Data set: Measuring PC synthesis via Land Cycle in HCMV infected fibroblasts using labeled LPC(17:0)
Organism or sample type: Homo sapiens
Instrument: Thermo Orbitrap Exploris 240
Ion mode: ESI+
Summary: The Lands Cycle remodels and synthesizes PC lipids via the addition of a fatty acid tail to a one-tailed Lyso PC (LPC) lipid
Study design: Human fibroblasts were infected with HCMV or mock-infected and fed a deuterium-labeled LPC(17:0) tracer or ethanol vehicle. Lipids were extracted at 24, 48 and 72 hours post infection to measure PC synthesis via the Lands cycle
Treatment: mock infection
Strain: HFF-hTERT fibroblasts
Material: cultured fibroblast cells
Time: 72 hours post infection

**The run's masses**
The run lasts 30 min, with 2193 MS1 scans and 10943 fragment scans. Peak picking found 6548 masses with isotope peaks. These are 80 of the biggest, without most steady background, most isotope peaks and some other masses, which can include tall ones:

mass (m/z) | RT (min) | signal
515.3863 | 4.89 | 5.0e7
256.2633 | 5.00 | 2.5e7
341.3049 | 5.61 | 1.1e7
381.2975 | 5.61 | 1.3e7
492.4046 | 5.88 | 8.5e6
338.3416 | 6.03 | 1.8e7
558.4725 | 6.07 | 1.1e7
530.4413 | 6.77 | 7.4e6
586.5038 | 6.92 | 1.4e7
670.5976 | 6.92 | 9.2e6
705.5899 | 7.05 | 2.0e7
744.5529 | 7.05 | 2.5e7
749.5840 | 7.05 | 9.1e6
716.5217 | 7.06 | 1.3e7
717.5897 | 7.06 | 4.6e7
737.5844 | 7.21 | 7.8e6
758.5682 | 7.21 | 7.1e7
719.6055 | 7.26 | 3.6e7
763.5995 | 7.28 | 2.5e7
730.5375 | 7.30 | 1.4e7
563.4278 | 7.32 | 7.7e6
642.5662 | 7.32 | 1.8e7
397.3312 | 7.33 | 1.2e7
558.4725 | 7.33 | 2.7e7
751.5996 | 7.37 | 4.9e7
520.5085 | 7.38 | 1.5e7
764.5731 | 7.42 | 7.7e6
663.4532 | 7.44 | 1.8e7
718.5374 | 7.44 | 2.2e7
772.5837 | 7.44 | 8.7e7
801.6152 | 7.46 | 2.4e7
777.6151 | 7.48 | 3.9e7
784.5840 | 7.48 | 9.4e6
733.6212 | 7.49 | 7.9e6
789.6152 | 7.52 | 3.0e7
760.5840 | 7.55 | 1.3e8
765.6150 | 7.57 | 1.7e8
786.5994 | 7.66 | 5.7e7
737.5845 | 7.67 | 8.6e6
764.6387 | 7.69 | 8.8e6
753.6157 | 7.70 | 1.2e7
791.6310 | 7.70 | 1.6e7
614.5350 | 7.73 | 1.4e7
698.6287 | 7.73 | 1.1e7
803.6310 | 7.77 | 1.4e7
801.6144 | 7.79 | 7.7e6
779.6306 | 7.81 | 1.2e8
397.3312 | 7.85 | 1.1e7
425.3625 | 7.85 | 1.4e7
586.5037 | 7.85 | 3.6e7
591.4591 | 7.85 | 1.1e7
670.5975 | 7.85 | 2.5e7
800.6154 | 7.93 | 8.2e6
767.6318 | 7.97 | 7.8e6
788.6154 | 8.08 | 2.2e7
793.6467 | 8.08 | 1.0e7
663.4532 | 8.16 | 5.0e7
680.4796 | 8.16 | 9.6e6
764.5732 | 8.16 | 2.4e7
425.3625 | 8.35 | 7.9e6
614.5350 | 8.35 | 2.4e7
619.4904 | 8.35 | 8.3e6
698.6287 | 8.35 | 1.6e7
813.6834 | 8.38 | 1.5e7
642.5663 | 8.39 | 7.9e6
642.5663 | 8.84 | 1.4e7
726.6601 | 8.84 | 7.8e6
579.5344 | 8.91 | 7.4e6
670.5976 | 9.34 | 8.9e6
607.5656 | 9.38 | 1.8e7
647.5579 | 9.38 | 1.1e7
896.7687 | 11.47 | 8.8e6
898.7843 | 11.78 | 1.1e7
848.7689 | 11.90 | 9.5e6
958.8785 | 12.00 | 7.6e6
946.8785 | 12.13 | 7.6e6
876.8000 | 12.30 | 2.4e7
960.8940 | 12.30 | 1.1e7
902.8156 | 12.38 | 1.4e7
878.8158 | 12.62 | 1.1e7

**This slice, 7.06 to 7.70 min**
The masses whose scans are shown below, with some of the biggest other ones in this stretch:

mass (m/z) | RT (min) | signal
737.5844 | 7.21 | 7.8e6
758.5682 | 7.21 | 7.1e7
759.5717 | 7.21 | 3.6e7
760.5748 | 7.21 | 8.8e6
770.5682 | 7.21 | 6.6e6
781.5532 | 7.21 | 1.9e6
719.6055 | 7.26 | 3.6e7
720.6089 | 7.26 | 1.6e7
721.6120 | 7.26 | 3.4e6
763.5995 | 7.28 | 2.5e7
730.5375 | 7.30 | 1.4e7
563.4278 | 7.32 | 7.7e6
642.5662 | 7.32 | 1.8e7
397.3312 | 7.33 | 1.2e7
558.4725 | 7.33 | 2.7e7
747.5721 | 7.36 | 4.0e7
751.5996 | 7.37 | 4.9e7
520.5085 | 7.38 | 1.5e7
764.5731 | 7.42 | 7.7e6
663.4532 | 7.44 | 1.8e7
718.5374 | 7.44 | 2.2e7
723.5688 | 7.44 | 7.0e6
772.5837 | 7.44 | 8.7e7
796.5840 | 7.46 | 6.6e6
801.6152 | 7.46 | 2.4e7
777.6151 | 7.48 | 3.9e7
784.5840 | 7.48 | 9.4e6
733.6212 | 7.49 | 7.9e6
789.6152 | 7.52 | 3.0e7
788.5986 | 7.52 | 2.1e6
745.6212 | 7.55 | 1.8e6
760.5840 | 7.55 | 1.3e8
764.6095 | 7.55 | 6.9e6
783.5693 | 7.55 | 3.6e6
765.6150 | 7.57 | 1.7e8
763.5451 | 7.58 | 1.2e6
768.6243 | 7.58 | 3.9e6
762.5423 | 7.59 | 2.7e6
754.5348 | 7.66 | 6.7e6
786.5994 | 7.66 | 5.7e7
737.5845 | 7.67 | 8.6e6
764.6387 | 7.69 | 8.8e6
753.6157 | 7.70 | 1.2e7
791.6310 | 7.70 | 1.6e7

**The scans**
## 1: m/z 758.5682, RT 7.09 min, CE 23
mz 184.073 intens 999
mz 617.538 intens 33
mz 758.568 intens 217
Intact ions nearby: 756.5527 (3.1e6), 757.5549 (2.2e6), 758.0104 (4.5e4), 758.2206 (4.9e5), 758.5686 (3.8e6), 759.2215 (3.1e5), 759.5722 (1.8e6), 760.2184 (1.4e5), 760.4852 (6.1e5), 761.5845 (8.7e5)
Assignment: Likely the lipid PC 34:2 (C42H80NO8P, [M+H]+).
Annotated peaks:
- m/z 184.073 C5H15NO4P+
- m/z 758.568 C42H81NO8P+ precursor

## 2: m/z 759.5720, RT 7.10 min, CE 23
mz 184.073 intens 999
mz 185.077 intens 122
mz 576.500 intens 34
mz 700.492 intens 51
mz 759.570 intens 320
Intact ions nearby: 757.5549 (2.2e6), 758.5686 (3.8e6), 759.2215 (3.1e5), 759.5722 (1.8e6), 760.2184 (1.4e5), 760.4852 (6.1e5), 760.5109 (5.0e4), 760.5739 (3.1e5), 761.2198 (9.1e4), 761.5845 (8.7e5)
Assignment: A weak lead: PC 34:2, C42H80NO8P, [M+H]+. The selected precursor is its M+1 isotope peak.

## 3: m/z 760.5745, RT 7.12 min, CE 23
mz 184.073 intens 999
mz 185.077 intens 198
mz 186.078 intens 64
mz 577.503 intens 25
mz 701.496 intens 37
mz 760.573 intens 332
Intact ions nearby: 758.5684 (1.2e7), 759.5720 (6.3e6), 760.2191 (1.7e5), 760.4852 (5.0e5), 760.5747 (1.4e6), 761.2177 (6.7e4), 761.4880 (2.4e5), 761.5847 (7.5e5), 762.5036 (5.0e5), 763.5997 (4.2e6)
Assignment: Likely the lipid PC 34:2 (C42H80NO8P, [M+H]+). The selected precursor is its M+2 isotope peak.

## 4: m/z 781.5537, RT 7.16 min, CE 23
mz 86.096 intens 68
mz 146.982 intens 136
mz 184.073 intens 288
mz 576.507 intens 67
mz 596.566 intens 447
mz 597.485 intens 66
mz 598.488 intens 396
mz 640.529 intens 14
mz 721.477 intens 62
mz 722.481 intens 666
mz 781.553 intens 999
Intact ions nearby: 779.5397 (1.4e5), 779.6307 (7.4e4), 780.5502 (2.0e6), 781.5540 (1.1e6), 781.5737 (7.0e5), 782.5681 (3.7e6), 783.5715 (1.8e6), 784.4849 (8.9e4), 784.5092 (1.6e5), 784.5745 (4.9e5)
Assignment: Ion formula probably C44H79NO8P+. The selected precursor is its M+1 isotope peak.

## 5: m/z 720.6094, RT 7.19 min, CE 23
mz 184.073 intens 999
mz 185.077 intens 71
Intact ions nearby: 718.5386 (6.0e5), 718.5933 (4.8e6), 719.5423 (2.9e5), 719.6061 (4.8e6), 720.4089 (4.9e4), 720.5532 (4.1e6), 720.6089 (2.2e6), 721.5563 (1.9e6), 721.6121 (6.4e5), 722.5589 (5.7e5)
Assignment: Lipid SM 35:0;O2 (C40H83N2O6P, [M+H]+); chains and positions are not fixed. The selected precursor is its M+1 isotope peak. The spectrum may be mixed.

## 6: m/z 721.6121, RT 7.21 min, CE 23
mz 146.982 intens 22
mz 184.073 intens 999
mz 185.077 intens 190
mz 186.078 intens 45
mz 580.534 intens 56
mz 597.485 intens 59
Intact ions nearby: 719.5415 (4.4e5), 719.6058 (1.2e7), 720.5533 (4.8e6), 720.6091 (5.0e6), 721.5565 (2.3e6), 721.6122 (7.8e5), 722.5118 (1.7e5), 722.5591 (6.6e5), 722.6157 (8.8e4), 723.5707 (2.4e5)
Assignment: Lipid SM 35:0;O2 (C40H83N2O6P, [M+H]+); chains and positions are not fixed. The selected precursor is its M+2 isotope peak. The spectrum may be mixed.

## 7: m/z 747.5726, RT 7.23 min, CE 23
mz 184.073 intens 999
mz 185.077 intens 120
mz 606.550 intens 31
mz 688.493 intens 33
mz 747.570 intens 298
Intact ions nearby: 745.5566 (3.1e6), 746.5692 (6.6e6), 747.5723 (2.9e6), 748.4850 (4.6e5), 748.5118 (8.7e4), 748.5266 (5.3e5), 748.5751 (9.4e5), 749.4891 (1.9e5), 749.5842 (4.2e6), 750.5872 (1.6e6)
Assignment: Lipid PC 33:1 (C41H80NO8P, [M+H]+); chains and positions are not fixed. The selected precursor is its M+1 isotope peak.

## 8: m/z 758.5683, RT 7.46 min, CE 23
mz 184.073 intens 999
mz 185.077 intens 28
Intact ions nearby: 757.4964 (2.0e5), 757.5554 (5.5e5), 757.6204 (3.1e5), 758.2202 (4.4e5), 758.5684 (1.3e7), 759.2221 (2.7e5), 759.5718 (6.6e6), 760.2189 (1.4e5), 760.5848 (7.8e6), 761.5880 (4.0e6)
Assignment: Lipid PC 34:2 (C42H80NO8P, [M+H]+); chains and positions are not fixed.
Annotated peaks:
- m/z 184.073 C5H15NO4P+

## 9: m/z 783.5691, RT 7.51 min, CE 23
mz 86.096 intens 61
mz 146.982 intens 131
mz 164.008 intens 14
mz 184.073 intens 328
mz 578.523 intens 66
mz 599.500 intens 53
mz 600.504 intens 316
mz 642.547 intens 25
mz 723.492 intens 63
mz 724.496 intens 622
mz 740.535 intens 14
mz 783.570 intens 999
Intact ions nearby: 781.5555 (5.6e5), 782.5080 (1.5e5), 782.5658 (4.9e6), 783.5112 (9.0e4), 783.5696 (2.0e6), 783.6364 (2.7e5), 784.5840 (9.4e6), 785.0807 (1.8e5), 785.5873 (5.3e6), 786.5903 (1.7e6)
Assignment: Ion formula probably C42H82NNaO8P+. Class: Glycerophospholipids. The selected precursor is its M+1 isotope peak.

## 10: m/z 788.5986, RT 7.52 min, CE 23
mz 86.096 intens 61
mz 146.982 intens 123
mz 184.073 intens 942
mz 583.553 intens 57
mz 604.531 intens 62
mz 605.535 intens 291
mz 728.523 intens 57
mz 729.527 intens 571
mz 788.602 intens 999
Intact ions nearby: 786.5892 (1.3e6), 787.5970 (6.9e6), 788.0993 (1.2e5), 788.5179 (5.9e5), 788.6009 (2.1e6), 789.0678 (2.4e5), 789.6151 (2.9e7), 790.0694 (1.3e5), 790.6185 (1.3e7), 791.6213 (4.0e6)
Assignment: Mass differences fit C3H9N to 729.527. No formula scored well. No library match.

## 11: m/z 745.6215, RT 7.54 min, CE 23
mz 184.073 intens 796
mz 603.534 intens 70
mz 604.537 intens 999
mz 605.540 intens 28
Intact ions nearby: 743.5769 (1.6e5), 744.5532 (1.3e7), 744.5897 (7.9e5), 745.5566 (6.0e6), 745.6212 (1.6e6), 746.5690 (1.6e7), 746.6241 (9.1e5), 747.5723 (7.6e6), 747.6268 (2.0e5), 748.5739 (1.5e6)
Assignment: The ion is C42H86N2O6P+. The spectrum may be mixed.

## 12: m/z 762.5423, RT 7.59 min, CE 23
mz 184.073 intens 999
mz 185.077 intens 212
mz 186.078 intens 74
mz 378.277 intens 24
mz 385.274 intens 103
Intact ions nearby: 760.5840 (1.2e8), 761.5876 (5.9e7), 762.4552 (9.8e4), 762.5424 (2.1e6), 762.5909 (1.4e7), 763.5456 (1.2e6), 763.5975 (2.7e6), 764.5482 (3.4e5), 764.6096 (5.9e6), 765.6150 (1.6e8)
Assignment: Ion formula probably C44H77NO7P+. Class: Glycerophospholipids. The spectrum may be mixed.
Annotated peaks:
- m/z 184.073 C5H15NO4P+
- m/z 385.274 C25H37O3+

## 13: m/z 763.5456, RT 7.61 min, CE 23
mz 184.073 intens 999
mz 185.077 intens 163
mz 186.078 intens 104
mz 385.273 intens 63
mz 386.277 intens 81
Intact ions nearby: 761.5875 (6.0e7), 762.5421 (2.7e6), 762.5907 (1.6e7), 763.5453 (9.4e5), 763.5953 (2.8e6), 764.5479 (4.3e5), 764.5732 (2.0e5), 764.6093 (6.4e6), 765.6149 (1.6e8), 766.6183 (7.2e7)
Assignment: Ion formula probably C44H77NO7P+. Class: Glycerophospholipids. The selected precursor is its M+1 isotope peak. The spectrum may be mixed.

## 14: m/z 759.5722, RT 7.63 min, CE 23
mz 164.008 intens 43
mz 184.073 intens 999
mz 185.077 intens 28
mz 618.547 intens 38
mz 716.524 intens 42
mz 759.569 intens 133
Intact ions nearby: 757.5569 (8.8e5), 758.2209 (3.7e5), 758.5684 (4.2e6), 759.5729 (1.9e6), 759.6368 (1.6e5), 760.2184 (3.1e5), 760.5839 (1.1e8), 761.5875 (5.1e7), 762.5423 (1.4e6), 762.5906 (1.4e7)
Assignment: Lipid PC 34:2 (C42H80NO8P, [M+H]+); chains and positions are not fixed. The selected precursor is its M+1 isotope peak.

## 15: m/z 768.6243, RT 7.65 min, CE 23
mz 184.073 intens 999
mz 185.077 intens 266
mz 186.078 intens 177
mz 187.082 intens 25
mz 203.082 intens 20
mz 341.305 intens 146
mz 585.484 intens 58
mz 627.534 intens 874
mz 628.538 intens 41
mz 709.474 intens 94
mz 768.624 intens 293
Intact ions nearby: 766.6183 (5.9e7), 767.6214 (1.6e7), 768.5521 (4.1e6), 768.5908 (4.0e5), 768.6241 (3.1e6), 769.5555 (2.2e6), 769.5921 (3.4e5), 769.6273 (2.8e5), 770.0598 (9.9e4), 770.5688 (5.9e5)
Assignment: Ion formula probably C45H87NO6P+. This ion alone may not settle the call. The spectrum may be mixed.
Annotated peaks:
- m/z 184.073 C5H15NO4P+
- m/z 341.305 C21H41O3+
- m/z 768.624 C45H87NO6P+ precursor

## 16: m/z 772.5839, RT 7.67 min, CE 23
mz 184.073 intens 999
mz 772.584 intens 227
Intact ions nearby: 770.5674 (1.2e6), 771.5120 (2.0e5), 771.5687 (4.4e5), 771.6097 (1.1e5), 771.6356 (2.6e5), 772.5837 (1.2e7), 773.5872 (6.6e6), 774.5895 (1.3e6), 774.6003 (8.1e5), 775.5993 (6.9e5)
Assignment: Ion C43H83NO8P+, likely [M+H]+ of C43H82NO8P; structure open. Class: Glycerophospholipids. This scan alone may not settle the call.
Annotated peaks:
- m/z 184.073 C5H15NO4P+
- m/z 772.584 C43H83NO8P+ precursor

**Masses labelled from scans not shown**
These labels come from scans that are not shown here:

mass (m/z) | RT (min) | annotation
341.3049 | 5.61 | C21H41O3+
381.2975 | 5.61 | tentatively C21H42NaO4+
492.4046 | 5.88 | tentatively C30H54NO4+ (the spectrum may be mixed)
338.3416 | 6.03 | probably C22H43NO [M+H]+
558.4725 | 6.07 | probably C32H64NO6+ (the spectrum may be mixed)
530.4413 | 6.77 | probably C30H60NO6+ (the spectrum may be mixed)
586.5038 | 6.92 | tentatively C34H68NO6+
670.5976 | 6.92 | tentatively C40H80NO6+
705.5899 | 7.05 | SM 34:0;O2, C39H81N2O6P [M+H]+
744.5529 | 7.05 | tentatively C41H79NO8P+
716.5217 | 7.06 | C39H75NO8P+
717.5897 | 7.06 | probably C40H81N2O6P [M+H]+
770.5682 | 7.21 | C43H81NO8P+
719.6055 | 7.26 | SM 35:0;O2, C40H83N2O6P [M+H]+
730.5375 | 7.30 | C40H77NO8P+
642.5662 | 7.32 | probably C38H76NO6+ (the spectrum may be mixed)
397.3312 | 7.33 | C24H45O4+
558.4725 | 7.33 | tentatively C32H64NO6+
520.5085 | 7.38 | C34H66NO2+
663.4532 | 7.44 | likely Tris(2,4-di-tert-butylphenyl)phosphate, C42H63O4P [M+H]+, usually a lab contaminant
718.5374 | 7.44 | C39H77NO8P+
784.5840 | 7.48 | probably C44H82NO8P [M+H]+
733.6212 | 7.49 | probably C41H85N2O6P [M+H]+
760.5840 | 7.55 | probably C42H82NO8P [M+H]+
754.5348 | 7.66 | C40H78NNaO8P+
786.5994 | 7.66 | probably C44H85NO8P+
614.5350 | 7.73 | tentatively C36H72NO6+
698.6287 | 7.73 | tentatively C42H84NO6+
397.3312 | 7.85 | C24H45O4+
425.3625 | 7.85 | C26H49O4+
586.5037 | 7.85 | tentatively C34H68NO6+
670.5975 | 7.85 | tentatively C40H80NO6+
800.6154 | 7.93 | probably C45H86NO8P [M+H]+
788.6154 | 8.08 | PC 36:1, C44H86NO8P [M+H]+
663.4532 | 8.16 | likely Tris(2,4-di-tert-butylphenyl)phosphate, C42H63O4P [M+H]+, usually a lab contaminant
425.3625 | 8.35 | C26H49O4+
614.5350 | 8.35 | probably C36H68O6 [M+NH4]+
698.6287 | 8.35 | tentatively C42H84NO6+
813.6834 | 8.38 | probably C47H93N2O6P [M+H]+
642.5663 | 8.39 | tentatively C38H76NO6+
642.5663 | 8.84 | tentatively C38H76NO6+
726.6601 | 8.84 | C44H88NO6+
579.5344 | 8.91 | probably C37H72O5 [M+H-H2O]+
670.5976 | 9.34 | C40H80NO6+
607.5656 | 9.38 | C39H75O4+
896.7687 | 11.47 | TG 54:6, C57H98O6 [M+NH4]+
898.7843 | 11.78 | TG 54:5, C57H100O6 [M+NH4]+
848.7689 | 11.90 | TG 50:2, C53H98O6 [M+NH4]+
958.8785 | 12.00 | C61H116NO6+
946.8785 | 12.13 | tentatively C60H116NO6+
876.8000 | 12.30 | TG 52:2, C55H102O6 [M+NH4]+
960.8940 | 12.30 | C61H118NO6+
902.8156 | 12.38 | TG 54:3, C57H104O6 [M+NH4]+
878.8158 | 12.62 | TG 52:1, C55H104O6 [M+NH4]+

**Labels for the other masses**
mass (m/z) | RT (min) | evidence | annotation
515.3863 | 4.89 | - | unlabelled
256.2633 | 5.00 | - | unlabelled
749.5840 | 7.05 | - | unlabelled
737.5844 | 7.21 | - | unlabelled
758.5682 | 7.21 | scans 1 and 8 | likely PC 34:2, C42H80NO8P [M+H]+
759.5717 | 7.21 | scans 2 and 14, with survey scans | probably an isotope peak of 758.5682
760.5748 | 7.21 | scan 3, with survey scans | probably an isotope peak of 758.5682
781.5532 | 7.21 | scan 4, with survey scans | probably an isotope peak of 780.5503
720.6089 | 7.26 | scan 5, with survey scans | probably an isotope peak of 719.6055
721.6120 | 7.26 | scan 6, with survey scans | probably an isotope peak of 719.6055
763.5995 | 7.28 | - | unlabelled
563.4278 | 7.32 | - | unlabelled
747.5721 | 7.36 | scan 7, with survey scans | probably an isotope peak of 746.5687
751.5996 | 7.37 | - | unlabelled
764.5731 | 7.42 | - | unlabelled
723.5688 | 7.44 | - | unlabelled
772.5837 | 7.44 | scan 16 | probably C43H82NO8P [M+H]+
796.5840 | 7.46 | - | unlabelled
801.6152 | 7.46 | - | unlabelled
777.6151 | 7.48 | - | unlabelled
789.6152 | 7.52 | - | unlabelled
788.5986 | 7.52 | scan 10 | unlabelled
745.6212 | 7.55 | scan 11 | probably C42H86N2O6P+ (the spectrum may be mixed)
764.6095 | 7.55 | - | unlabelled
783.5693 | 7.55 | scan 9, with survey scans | probably an isotope peak of 782.5659
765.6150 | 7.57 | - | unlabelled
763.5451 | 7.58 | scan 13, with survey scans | probably an isotope peak of 762.5423
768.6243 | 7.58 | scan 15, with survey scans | probably an isotope peak of 765.6150, and not the ion that its scan alone suggests
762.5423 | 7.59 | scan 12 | tentatively C44H77NO7P+ (the spectrum may be mixed)
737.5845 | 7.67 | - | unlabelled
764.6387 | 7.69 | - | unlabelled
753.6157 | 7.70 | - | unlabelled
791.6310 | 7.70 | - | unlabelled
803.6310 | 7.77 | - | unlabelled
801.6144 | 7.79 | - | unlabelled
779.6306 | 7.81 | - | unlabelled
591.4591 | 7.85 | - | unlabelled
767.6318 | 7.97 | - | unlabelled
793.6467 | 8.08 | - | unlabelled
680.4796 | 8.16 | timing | probably [M+NH4]+ of the molecule that gives 663.4532 (likely Tris(2,4-di-tert-butylphenyl)phosphate), usually a lab contaminant
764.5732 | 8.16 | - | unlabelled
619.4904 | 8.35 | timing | probably [M+Na]+ of the molecule that gives 614.5350 (C36H68O6)
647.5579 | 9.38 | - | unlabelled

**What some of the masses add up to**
- At 8.16 min, 2 masses probably come from one molecule, likely Tris(2,4-di-tert-butylphenyl)phosphate (C42H63O4P), usually a lab contaminant: 663.4532 [M+H]+ and 680.4796 [M+NH4]+.
- At 8.35 min, 2 masses probably come from one molecule, C36H68O6: 614.5350 [M+NH4]+ and 619.4904 [M+Na]+.